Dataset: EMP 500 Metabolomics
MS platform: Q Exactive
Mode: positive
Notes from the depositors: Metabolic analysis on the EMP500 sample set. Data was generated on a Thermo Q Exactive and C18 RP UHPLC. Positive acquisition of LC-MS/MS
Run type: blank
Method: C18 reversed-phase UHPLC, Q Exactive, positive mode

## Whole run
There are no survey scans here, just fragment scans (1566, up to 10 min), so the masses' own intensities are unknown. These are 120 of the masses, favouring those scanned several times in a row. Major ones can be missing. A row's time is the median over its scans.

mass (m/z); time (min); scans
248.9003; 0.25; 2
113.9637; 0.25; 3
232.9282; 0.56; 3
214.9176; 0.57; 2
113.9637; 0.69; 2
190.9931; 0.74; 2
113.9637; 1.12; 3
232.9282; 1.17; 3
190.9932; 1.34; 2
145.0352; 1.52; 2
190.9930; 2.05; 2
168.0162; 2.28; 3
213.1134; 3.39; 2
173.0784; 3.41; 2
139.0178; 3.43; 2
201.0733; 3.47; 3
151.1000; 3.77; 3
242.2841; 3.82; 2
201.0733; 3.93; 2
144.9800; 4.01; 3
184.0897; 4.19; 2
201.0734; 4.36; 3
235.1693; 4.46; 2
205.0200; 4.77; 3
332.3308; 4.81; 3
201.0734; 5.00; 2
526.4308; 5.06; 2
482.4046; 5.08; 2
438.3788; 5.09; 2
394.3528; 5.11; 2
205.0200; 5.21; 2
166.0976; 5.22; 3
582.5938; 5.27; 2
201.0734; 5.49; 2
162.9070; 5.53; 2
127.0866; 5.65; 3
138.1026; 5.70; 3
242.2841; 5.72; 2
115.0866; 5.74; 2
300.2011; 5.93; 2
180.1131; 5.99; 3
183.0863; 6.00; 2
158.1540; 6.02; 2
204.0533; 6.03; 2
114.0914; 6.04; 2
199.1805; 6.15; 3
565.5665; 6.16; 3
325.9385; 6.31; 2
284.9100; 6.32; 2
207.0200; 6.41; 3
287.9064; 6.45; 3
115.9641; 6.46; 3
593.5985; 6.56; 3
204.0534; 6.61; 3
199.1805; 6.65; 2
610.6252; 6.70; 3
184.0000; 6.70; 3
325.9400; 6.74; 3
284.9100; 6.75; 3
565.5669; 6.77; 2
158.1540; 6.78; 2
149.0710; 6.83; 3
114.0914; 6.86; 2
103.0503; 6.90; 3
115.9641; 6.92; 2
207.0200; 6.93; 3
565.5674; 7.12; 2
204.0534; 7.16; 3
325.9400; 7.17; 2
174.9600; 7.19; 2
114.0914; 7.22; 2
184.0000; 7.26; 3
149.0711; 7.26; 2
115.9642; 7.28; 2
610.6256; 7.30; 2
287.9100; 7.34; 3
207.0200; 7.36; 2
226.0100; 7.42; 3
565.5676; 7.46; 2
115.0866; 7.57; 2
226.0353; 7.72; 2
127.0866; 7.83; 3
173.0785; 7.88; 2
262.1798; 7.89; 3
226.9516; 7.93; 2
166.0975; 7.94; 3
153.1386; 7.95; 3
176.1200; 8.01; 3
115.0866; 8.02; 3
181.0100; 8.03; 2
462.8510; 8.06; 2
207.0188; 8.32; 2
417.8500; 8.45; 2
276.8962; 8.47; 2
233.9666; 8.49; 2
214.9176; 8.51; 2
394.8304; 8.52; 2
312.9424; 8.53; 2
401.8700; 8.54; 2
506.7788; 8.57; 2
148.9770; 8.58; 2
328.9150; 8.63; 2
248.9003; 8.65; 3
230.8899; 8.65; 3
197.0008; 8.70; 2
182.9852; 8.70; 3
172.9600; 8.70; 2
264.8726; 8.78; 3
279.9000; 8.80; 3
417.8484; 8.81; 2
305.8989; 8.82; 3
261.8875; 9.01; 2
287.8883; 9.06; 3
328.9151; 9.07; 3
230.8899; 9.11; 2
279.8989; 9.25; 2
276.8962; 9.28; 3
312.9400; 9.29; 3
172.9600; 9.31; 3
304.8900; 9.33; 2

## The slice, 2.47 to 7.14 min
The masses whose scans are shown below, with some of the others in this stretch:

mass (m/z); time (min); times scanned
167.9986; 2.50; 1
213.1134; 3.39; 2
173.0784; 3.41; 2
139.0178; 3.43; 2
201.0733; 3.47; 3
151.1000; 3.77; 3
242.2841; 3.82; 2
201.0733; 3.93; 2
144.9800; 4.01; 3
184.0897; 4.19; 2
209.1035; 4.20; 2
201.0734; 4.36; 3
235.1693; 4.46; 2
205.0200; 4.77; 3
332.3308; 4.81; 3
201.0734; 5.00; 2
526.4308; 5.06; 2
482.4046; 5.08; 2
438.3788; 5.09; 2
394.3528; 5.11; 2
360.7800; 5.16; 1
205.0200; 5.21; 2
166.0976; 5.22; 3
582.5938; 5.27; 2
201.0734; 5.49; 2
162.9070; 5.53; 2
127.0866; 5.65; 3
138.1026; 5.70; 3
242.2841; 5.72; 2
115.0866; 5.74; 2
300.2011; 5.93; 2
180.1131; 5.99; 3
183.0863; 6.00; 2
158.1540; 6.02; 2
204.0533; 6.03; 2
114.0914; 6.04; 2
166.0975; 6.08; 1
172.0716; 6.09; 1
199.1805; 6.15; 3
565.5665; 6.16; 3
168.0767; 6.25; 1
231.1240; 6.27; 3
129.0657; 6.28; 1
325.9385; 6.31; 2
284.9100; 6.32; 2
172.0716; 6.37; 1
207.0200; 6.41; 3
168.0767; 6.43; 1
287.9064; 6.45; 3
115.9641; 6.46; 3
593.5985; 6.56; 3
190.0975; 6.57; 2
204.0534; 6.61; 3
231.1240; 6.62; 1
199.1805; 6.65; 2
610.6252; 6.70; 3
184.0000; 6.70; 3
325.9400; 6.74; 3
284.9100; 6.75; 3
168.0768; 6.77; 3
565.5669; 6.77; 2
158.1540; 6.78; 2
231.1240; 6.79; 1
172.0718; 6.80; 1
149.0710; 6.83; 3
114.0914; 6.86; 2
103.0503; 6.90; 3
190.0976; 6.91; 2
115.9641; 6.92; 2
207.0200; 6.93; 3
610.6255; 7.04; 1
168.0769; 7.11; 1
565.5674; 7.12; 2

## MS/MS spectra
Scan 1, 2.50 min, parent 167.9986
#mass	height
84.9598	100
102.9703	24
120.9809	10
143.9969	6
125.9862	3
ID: Reads as inorganic or metal-containing ion.

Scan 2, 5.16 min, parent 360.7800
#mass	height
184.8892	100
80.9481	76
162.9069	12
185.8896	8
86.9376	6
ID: Reads as inorganic or metal-containing ion.

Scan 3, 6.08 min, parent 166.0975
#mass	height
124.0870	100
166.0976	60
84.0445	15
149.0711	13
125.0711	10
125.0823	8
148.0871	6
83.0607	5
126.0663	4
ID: Composition C8H12N3O+; not identified further.
Annotated peaks:
  166.0976 C8H12N3O+ (precursor)
  149.0711 C8H9N2O+ (NH3 lost)
  148.0871 C8H10N3+ (H2O lost)
  125.0711 C6H9N2O+ (C2H3N lost)
  124.0870 C6H10N3+ (C2H2O lost)
  84.0445 C4H6NO+ (C4H6N2 lost)
  83.0607 C4H7N2+ (C4H5NO lost)

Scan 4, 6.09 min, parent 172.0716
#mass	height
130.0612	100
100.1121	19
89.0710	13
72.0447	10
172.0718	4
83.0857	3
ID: Likely formula C6H9N3O3 ([M+H]+, ion C6H10N3O3+).
Annotated peaks:
  172.0718 C6H10N3O3+ (precursor)
  130.0612 C4H8N3O2+ (C2H2O lost)
  89.0710 C3H9N2O+ (C3HNO2 lost)
  72.0447 C3H6NO+
Ranked candidates for C6H9N3O3 [M+H]+:
  1-[2-(nitromethylidene)imidazolidin-1-yl]ethanone, CC(=O)N1CCNC1=C[N+](=O)[O-], p=11%
  other, p=89%

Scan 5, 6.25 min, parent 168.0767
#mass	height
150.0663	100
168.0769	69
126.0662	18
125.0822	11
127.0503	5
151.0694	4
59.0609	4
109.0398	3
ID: Likely formula C7H9N3O2 ([M+H]+, ion C7H10N3O2+).
Annotated peaks:
  168.0769 C7H10N3O2+ (precursor)
  150.0663 C7H8N3O+ (H2O lost)
  127.0503 C5H7N2O2+ (C2H3N lost)
  126.0662 C5H8N3O+ (C2H2O lost)
Ranked candidates for C7H9N3O2 [M+H]+:
  N-(6-methoxypyrimidin-4-yl)acetamide, COc1cc(NC(C)=O)ncn1, p=6%
  CC(=O)c1c(N)nc(C)[nH]c1=O (in silico), p=4%
  N-(2-methyl-6-oxo-1H-pyrimidin-4-yl)acetamide, CC(=O)Nc1cc(=O)[nH]c(C)n1 (in silico), p=3%
  other, p=87%

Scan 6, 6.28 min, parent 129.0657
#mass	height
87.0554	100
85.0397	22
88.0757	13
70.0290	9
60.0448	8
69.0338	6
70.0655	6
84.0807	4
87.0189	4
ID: Composition C5H9N2O2+; not identified further.
Annotated peaks:
  87.0554 C3H7N2O+ (C2H2O lost)
  85.0397 C3H5N2O+ (C2H4O lost)
  70.0655 C4H8N+ (CHNO2 lost)
  70.0290 C3H4NO+ (C2H5NO lost)
  69.0338 C4H5O+ (CH4N2O lost)
  60.0448 C2H6NO+ (C3H3NO lost)

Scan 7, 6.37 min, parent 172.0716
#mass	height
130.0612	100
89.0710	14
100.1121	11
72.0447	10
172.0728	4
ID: Likely formula C6H9N3O3 ([M+H]+, ion C6H10N3O3+).
Annotated peaks:
  172.0728 C6H10N3O3+ (precursor)
  130.0612 C4H8N3O2+ (C2H2O lost)
  89.0710 C3H9N2O+ (C3HNO2 lost)
  72.0447 C3H6NO+
Ranked candidates for C6H9N3O3 [M+H]+:
  1-[2-(nitromethylidene)imidazolidin-1-yl]ethanone, CC(=O)N1CCNC1=C[N+](=O)[O-], p=11%
  other, p=89%

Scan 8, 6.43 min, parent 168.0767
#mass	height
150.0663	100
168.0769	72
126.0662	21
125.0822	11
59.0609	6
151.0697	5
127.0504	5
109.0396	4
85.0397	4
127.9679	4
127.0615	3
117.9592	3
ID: Likely formula C7H9N3O2 ([M+H]+, ion C7H10N3O2+).
Annotated peaks:
  168.0769 C7H10N3O2+ (precursor)
  150.0663 C7H8N3O+ (H2O lost)
  127.0504 C5H7N2O2+ (C2H3N lost)
  126.0662 C5H8N3O+ (C2H2O lost)
  109.0396 C5H5N2O+ (C2H5NO lost)
  59.0609 C2H7N2+
Ranked candidates for C7H9N3O2 [M+H]+:
  N-(6-methoxypyrimidin-4-yl)acetamide, COc1cc(NC(C)=O)ncn1, p=6%
  CC(=O)c1c(N)nc(C)[nH]c1=O (in silico), p=4%
  N-(2-methyl-6-oxo-1H-pyrimidin-4-yl)acetamide, CC(=O)Nc1cc(=O)[nH]c(C)n1 (in silico), p=3%
  other, p=87%

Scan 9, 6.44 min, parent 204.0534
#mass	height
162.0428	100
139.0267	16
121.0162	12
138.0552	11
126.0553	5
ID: Likely formula C8H11N3O ([M+K]+, ion C8H11KN3O+). Another ion of the same compound would help confirm this.
Annotated peaks:
  162.0428 C6H9KN3+ (C2H2O lost)
  139.0267 C4H8KN2O+ (C4H3N lost)
  121.0162 C4H6KN2+ (C4H5NO lost)

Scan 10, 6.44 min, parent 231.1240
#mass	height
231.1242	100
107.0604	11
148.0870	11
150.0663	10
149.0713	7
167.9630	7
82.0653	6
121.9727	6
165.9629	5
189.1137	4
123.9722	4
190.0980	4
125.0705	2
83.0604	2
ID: Composition C12H15N4O+; not identified further.
Annotated peaks:
  231.1242 C12H15N4O+ (precursor)
  190.0980 C10H12N3O+ (C2H3N lost)
  189.1137 C10H13N4+ (C2H2O lost)
  150.0663 C7H8N3O+ (C5H7N lost)
  149.0713 C8H9N2O+ (C4H6N2 lost)
  148.0870 C8H10N3+ (C4H5NO lost)
  125.0705 C6H9N2O+
  107.0604 C6H7N2+
  83.0604 C4H7N2+
  82.0653 C5H8N+

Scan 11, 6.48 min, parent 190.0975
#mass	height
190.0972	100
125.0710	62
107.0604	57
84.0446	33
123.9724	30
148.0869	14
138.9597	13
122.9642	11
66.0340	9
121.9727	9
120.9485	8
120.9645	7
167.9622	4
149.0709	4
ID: Likely formula C10H11N3O ([M+H]+, ion C10H12N3O+).
Annotated peaks:
  190.0972 C10H12N3O+ (precursor)
  149.0709 C8H9N2O+ (C2H3N lost)
  148.0869 C8H10N3+ (C2H2O lost)
  125.0710 C6H9N2O+ (C4H3N lost)
  107.0604 C6H7N2+ (C4H5NO lost)
  84.0446 C4H6NO+
  66.0340 C4H4N+
Ranked candidates for C10H11N3O [M+H]+:
  Cc1cc(C)n2c(=O)cc(C)nc2n1 (in silico), p=20%
  other, p=80%

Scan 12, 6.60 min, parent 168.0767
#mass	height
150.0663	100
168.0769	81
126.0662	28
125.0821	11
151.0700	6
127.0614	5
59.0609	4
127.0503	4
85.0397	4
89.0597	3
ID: Likely formula C7H9N3O2 ([M+H]+, ion C7H10N3O2+).
Annotated peaks:
  168.0769 C7H10N3O2+ (precursor)
  150.0663 C7H8N3O+ (H2O lost)
  126.0662 C5H8N3O+ (C2H2O lost)
  59.0609 C2H7N2+
Ranked candidates for C7H9N3O2 [M+H]+:
  N-(6-methoxypyrimidin-4-yl)acetamide, COc1cc(NC(C)=O)ncn1, p=6%
  CC(=O)c1c(N)nc(C)[nH]c1=O (in silico), p=4%
  N-(2-methyl-6-oxo-1H-pyrimidin-4-yl)acetamide, CC(=O)Nc1cc(=O)[nH]c(C)n1 (in silico), p=3%
  other, p=87%

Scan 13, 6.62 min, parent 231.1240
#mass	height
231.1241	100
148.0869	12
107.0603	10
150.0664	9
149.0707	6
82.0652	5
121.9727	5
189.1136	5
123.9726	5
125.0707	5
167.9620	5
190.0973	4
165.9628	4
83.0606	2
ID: Composition C12H15N4O+; not identified further.
Annotated peaks:
  231.1241 C12H15N4O+ (precursor)
  190.0973 C10H12N3O+ (C2H3N lost)
  189.1136 C10H13N4+ (C2H2O lost)
  150.0664 C7H8N3O+ (C5H7N lost)
  149.0707 C8H9N2O+ (C4H6N2 lost)
  148.0869 C8H10N3+ (C4H5NO lost)
  125.0707 C6H9N2O+
  107.0603 C6H7N2+
  83.0606 C4H7N2+
  82.0652 C5H8N+

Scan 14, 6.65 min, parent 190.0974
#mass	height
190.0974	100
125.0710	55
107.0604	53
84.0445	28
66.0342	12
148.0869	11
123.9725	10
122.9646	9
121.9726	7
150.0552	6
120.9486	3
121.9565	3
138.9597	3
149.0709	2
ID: Likely formula C10H11N3O ([M+H]+, ion C10H12N3O+).
Annotated peaks:
  190.0974 C10H12N3O+ (precursor)
  149.0709 C8H9N2O+ (C2H3N lost)
  148.0869 C8H10N3+ (C2H2O lost)
  125.0710 C6H9N2O+ (C4H3N lost)
  107.0604 C6H7N2+ (C4H5NO lost)
  84.0445 C4H6NO+
  66.0342 C4H4N+
Ranked candidates for C10H11N3O [M+H]+:
  Cc1cc(C)n2c(=O)cc(C)nc2n1 (in silico), p=20%
  other, p=80%

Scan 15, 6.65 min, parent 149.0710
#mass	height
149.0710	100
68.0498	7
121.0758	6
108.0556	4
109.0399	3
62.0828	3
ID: Likely formula C8H8N2O ([M+H]+, ion C8H9N2O+).
Annotated peaks:
  149.0710 C8H9N2O+ (precursor)
  121.0758 C7H9N2+ (CO lost)
  109.0399 C5H5N2O+ (C3H4 lost)
  68.0498 C4H6N+ (C4H3NO lost)
Ranked candidates for C8H8N2O [M+H]+:
  4-pyrrol-1-yl-1,2-dihydropyrrol-3-one, O=C1CNC=C1n1cccc1, p=15%
  3-(1-ethenylpyrazol-4-yl)prop-2-enal, C=Cn1cc(C=CC=O)cn1, p=9%
  7,8a-dihydro-1H-pyrrolo[2,3-c]azepin-8-one, O=C1NC=CC=C2C=CNC12, p=6%
  other, p=70%

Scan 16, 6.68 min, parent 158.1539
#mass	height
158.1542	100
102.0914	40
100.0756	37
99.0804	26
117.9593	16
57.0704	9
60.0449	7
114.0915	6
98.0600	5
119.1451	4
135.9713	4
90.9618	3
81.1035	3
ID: Likely formula C9H19NO ([M+H]+, ion C9H20NO+).
Annotated peaks:
  158.1542 C9H20NO+ (precursor)
  114.0915 C6H12NO+ (C3H8 lost)
  102.0914 C5H12NO+ (C4H8 lost)
  100.0756 C5H10NO+ (C4H10 lost)
  99.0804 C6H11O+ (C3H9N lost)
  60.0449 C2H6NO+ (C7H14 lost)
  57.0704 C4H9+
Ranked candidates for C9H19NO [M+H]+:
  N,N-dibutylformamide, CCCCN(C=O)CCCC, p=8%
  N-heptylacetamide, CCCCCCCNC(C)=O, p=5%
  3-methyl-N-propylpentanamide, CCCNC(=O)CC(C)CC, p=5%
  other, p=82%

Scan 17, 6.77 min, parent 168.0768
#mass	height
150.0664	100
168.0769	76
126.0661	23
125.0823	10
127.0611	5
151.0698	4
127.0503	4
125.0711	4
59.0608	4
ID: Likely formula C7H9N3O2 ([M+H]+, ion C7H10N3O2+).
Annotated peaks:
  168.0769 C7H10N3O2+ (precursor)
  150.0664 C7H8N3O+ (H2O lost)
  127.0503 C5H7N2O2+ (C2H3N lost)
  126.0661 C5H8N3O+ (C2H2O lost)
Ranked candidates for C7H9N3O2 [M+H]+:
  N-(6-methoxypyrimidin-4-yl)acetamide, COc1cc(NC(C)=O)ncn1, p=6%
  CC(=O)c1c(N)nc(C)[nH]c1=O (in silico), p=4%
  N-(2-methyl-6-oxo-1H-pyrimidin-4-yl)acetamide, CC(=O)Nc1cc(=O)[nH]c(C)n1 (in silico), p=3%
  other, p=87%

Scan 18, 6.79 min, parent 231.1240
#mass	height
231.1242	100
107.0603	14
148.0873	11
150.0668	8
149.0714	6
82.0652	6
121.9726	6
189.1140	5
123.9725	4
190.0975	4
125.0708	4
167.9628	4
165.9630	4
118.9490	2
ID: Composition C12H15N4O+; not identified further.
Annotated peaks:
  231.1242 C12H15N4O+ (precursor)
  190.0975 C10H12N3O+ (C2H3N lost)
  189.1140 C10H13N4+ (C2H2O lost)
  150.0668 C7H8N3O+ (C5H7N lost)
  149.0714 C8H9N2O+ (C4H6N2 lost)
  148.0873 C8H10N3+ (C4H5NO lost)
  125.0708 C6H9N2O+
  107.0603 C6H7N2+
  82.0652 C5H8N+

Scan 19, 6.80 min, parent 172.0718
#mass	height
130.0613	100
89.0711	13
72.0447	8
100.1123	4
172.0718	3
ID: Likely formula C6H9N3O3 ([M+H]+, ion C6H10N3O3+).
Annotated peaks:
  172.0718 C6H10N3O3+ (precursor)
  130.0613 C4H8N3O2+ (C2H2O lost)
  89.0711 C3H9N2O+ (C3HNO2 lost)
  72.0447 C3H6NO+
Ranked candidates for C6H9N3O3 [M+H]+:
  1-[2-(nitromethylidene)imidazolidin-1-yl]ethanone, CC(=O)N1CCNC1=C[N+](=O)[O-], p=11%
  other, p=89%

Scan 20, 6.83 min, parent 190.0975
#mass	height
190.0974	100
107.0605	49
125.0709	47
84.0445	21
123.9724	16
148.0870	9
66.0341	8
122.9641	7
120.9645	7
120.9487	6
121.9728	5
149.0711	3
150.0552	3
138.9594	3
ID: Likely formula C10H11N3O ([M+H]+, ion C10H12N3O+).
Annotated peaks:
  190.0974 C10H12N3O+ (precursor)
  149.0711 C8H9N2O+ (C2H3N lost)
  148.0870 C8H10N3+ (C2H2O lost)
  125.0709 C6H9N2O+ (C4H3N lost)
  107.0605 C6H7N2+ (C4H5NO lost)
  84.0445 C4H6NO+
  66.0341 C4H4N+
Ranked candidates for C10H11N3O [M+H]+:
  Cc1cc(C)n2c(=O)cc(C)nc2n1 (in silico), p=20%
  other, p=80%

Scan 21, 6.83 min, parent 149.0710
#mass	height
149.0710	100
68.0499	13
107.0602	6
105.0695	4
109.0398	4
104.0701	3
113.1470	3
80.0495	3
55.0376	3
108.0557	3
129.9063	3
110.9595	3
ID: Composition C8H9N2O+; not identified further.
Annotated peaks:
  149.0710 C8H9N2O+ (precursor)
  109.0398 C5H5N2O+ (C3H4 lost)
  107.0602 C6H7N2+ (C2H2O lost)
  80.0495 C5H6N+ (C3H3NO lost)
  68.0499 C4H6N+ (C4H3NO lost)

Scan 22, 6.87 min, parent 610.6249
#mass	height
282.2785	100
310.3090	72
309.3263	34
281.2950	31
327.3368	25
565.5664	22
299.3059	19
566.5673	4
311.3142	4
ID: Composition C38H80N3O2+; not identified further. Another ion of the same compound would help confirm this.
Annotated peaks:
  565.5664 C36H73N2O2+ (C2H7N lost)
  327.3368 C20H43N2O+
  309.3263 C20H41N2+
  299.3059 C18H39N2O+
  282.2785 C18H36NO+
  281.2950 C18H37N2+

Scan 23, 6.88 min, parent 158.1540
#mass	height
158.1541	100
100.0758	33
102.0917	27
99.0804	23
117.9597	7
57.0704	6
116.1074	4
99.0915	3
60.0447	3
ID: Likely formula C9H19NO ([M+H]+, ion C9H20NO+).
Annotated peaks:
  158.1541 C9H20NO+ (precursor)
  116.1074 C6H14NO+ (C3H6 lost)
  102.0917 C5H12NO+ (C4H8 lost)
  100.0758 C5H10NO+ (C4H10 lost)
  99.0804 C6H11O+ (C3H9N lost)
  60.0447 C2H6NO+ (C7H14 lost)
  57.0704 C4H9+
Ranked candidates for C9H19NO [M+H]+:
  N,N-dibutylformamide, CCCCN(C=O)CCCC, p=8%
  N-heptylacetamide, CCCCCCCNC(C)=O, p=5%
  3-methyl-N-propylpentanamide, CCCNC(=O)CC(C)CC, p=5%
  other, p=82%

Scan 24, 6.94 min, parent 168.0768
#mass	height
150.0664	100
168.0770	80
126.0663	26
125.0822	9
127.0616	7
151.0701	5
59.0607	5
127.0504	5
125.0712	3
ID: Likely formula C7H9N3O2 ([M+H]+, ion C7H10N3O2+).
Annotated peaks:
  168.0770 C7H10N3O2+ (precursor)
  150.0664 C7H8N3O+ (H2O lost)
  127.0504 C5H7N2O2+ (C2H3N lost)
  126.0663 C5H8N3O+ (C2H2O lost)
  59.0607 C2H7N2+
Ranked candidates for C7H9N3O2 [M+H]+:
  N-(6-methoxypyrimidin-4-yl)acetamide, COc1cc(NC(C)=O)ncn1, p=6%
  CC(=O)c1c(N)nc(C)[nH]c1=O (in silico), p=4%
  N-(2-methyl-6-oxo-1H-pyrimidin-4-yl)acetamide, CC(=O)Nc1cc(=O)[nH]c(C)n1 (in silico), p=3%
  other, p=87%

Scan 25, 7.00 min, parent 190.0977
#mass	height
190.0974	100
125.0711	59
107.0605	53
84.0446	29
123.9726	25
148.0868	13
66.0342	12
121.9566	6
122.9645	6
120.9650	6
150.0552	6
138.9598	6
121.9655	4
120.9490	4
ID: Likely formula C10H11N3O ([M+H]+, ion C10H12N3O+).
Annotated peaks:
  190.0974 C10H12N3O+ (precursor)
  148.0868 C8H10N3+ (C2H2O lost)
  125.0711 C6H9N2O+ (C4H3N lost)
  107.0605 C6H7N2+ (C4H5NO lost)
  84.0446 C4H6NO+
  66.0342 C4H4N+
Ranked candidates for C10H11N3O [M+H]+:
  Cc1cc(C)n2c(=O)cc(C)nc2n1 (in silico), p=20%
  other, p=80%

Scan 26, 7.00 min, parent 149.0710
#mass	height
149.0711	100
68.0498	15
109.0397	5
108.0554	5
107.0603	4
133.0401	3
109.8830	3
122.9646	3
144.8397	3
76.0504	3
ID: Composition C8H9N2O+; not identified further.
Annotated peaks:
  149.0711 C8H9N2O+ (precursor)
  133.0401 C7H5N2O+ (CH4 lost)
  109.0397 C5H5N2O+ (C3H4 lost)
  107.0603 C6H7N2+ (C2H2O lost)
  68.0498 C4H6N+ (C4H3NO lost)

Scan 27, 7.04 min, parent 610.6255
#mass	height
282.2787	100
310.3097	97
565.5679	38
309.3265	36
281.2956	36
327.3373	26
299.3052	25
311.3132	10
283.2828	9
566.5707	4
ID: Composition C38H80N3O2+; not identified further. Another ion of the same compound would help confirm this.
Annotated peaks:
  565.5679 C36H73N2O2+ (C2H7N lost)
  327.3373 C20H43N2O+
  309.3265 C20H41N2+
  299.3052 C18H39N2O+
  282.2787 C18H36NO+
  281.2956 C18H37N2+

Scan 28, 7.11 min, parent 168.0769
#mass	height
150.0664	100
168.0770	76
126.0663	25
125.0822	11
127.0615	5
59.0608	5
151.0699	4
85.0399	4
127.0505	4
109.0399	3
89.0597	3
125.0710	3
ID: Likely formula C7H9N3O2 ([M+H]+, ion C7H10N3O2+).
Annotated peaks:
  168.0770 C7H10N3O2+ (precursor)
  150.0664 C7H8N3O+ (H2O lost)
  126.0663 C5H8N3O+ (C2H2O lost)
  59.0608 C2H7N2+
Ranked candidates for C7H9N3O2 [M+H]+:
  N-(6-methoxypyrimidin-4-yl)acetamide, COc1cc(NC(C)=O)ncn1, p=6%
  CC(=O)c1c(N)nc(C)[nH]c1=O (in silico), p=4%
  N-(2-methyl-6-oxo-1H-pyrimidin-4-yl)acetamide, CC(=O)Nc1cc(=O)[nH]c(C)n1 (in silico), p=3%
  other, p=87%

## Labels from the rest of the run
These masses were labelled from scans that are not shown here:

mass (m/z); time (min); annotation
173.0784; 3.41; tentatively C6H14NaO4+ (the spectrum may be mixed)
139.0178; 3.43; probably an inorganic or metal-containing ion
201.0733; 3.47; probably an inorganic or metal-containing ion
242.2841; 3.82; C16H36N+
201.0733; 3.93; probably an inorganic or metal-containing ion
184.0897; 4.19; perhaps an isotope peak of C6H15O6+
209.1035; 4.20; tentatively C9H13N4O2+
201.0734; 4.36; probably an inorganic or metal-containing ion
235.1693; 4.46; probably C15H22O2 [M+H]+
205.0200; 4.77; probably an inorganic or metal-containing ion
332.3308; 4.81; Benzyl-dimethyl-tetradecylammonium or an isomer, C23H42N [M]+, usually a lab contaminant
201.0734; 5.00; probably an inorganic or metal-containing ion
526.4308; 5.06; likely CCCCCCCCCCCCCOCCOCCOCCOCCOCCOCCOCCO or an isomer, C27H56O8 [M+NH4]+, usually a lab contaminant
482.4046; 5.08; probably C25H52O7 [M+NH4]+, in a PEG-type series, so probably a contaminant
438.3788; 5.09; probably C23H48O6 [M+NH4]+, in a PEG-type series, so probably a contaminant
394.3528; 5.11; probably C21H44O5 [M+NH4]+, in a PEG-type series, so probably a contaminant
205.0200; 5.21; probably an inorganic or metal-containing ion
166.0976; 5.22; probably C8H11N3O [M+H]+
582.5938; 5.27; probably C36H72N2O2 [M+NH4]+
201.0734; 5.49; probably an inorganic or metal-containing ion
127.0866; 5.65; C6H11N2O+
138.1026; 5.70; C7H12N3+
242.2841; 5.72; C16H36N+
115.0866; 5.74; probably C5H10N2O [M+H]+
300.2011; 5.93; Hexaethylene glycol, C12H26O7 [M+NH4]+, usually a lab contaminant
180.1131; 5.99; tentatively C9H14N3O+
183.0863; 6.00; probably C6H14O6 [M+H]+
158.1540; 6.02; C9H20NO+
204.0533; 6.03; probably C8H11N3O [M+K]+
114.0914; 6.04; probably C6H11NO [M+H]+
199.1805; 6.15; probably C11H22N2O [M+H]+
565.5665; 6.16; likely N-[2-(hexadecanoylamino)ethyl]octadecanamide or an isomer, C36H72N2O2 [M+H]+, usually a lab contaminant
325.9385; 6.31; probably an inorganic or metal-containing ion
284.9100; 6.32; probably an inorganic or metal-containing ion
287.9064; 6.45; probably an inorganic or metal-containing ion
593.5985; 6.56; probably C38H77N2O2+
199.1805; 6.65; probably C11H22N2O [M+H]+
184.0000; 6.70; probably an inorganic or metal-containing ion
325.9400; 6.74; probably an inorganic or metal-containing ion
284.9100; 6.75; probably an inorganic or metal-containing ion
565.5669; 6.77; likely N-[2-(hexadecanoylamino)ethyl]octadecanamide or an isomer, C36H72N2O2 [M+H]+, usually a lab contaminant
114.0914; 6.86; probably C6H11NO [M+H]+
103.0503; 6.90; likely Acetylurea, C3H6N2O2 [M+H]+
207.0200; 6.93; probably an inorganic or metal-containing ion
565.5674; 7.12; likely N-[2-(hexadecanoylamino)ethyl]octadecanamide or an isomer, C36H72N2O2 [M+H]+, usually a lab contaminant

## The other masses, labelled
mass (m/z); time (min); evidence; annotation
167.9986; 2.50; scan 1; probably an inorganic or metal-containing ion
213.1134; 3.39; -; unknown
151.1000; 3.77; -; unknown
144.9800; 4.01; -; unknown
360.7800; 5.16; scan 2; probably an inorganic or metal-containing ion
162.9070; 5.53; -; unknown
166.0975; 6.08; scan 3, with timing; probably [M+H]+ of the molecule that gives 204.0533 (C8H11N3O)
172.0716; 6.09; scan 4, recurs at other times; probably C6H9N3O3 [M+H]+ (perhaps background, or a peak's tail)
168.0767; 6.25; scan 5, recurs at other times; probably C7H9N3O2 [M+H]+ (perhaps background, or a peak's tail)
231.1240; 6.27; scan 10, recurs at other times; C12H15N4O+ (perhaps background, or a peak's tail)
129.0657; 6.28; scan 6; C5H9N2O2+
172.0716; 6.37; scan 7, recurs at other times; probably C6H9N3O3 [M+H]+ (perhaps background, or a peak's tail)
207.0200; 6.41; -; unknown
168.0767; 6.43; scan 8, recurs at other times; probably C7H9N3O2 [M+H]+ (perhaps background, or a peak's tail)
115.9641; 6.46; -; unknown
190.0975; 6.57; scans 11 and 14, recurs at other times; probably C10H11N3O [M+H]+ (perhaps background, or a peak's tail)
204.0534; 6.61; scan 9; probably C8H11N3O [M+K]+
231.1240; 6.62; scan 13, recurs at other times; C12H15N4O+ (perhaps background, or a peak's tail)
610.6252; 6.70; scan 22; probably C38H80N3O2+
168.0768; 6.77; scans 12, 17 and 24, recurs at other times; probably C7H9N3O2 [M+H]+ (perhaps background, or a peak's tail)
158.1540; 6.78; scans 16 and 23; probably C9H19NO [M+H]+
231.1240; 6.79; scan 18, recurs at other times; C12H15N4O+ (perhaps background, or a peak's tail)
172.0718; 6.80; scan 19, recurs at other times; probably C6H9N3O3 [M+H]+ (perhaps background, or a peak's tail)
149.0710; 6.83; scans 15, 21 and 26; probably C8H8N2O [M+H]+
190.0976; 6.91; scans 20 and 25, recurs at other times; probably C10H11N3O [M+H]+ (perhaps background, or a peak's tail)
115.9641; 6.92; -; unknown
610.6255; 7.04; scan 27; probably C38H80N3O2+
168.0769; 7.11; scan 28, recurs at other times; probably C7H9N3O2 [M+H]+ (perhaps background, or a peak's tail)

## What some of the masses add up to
- At 6.03 min, 2 masses probably come from one molecule, C8H11N3O: 204.0533 [M+K]+ and 166.0975 [M+H]+.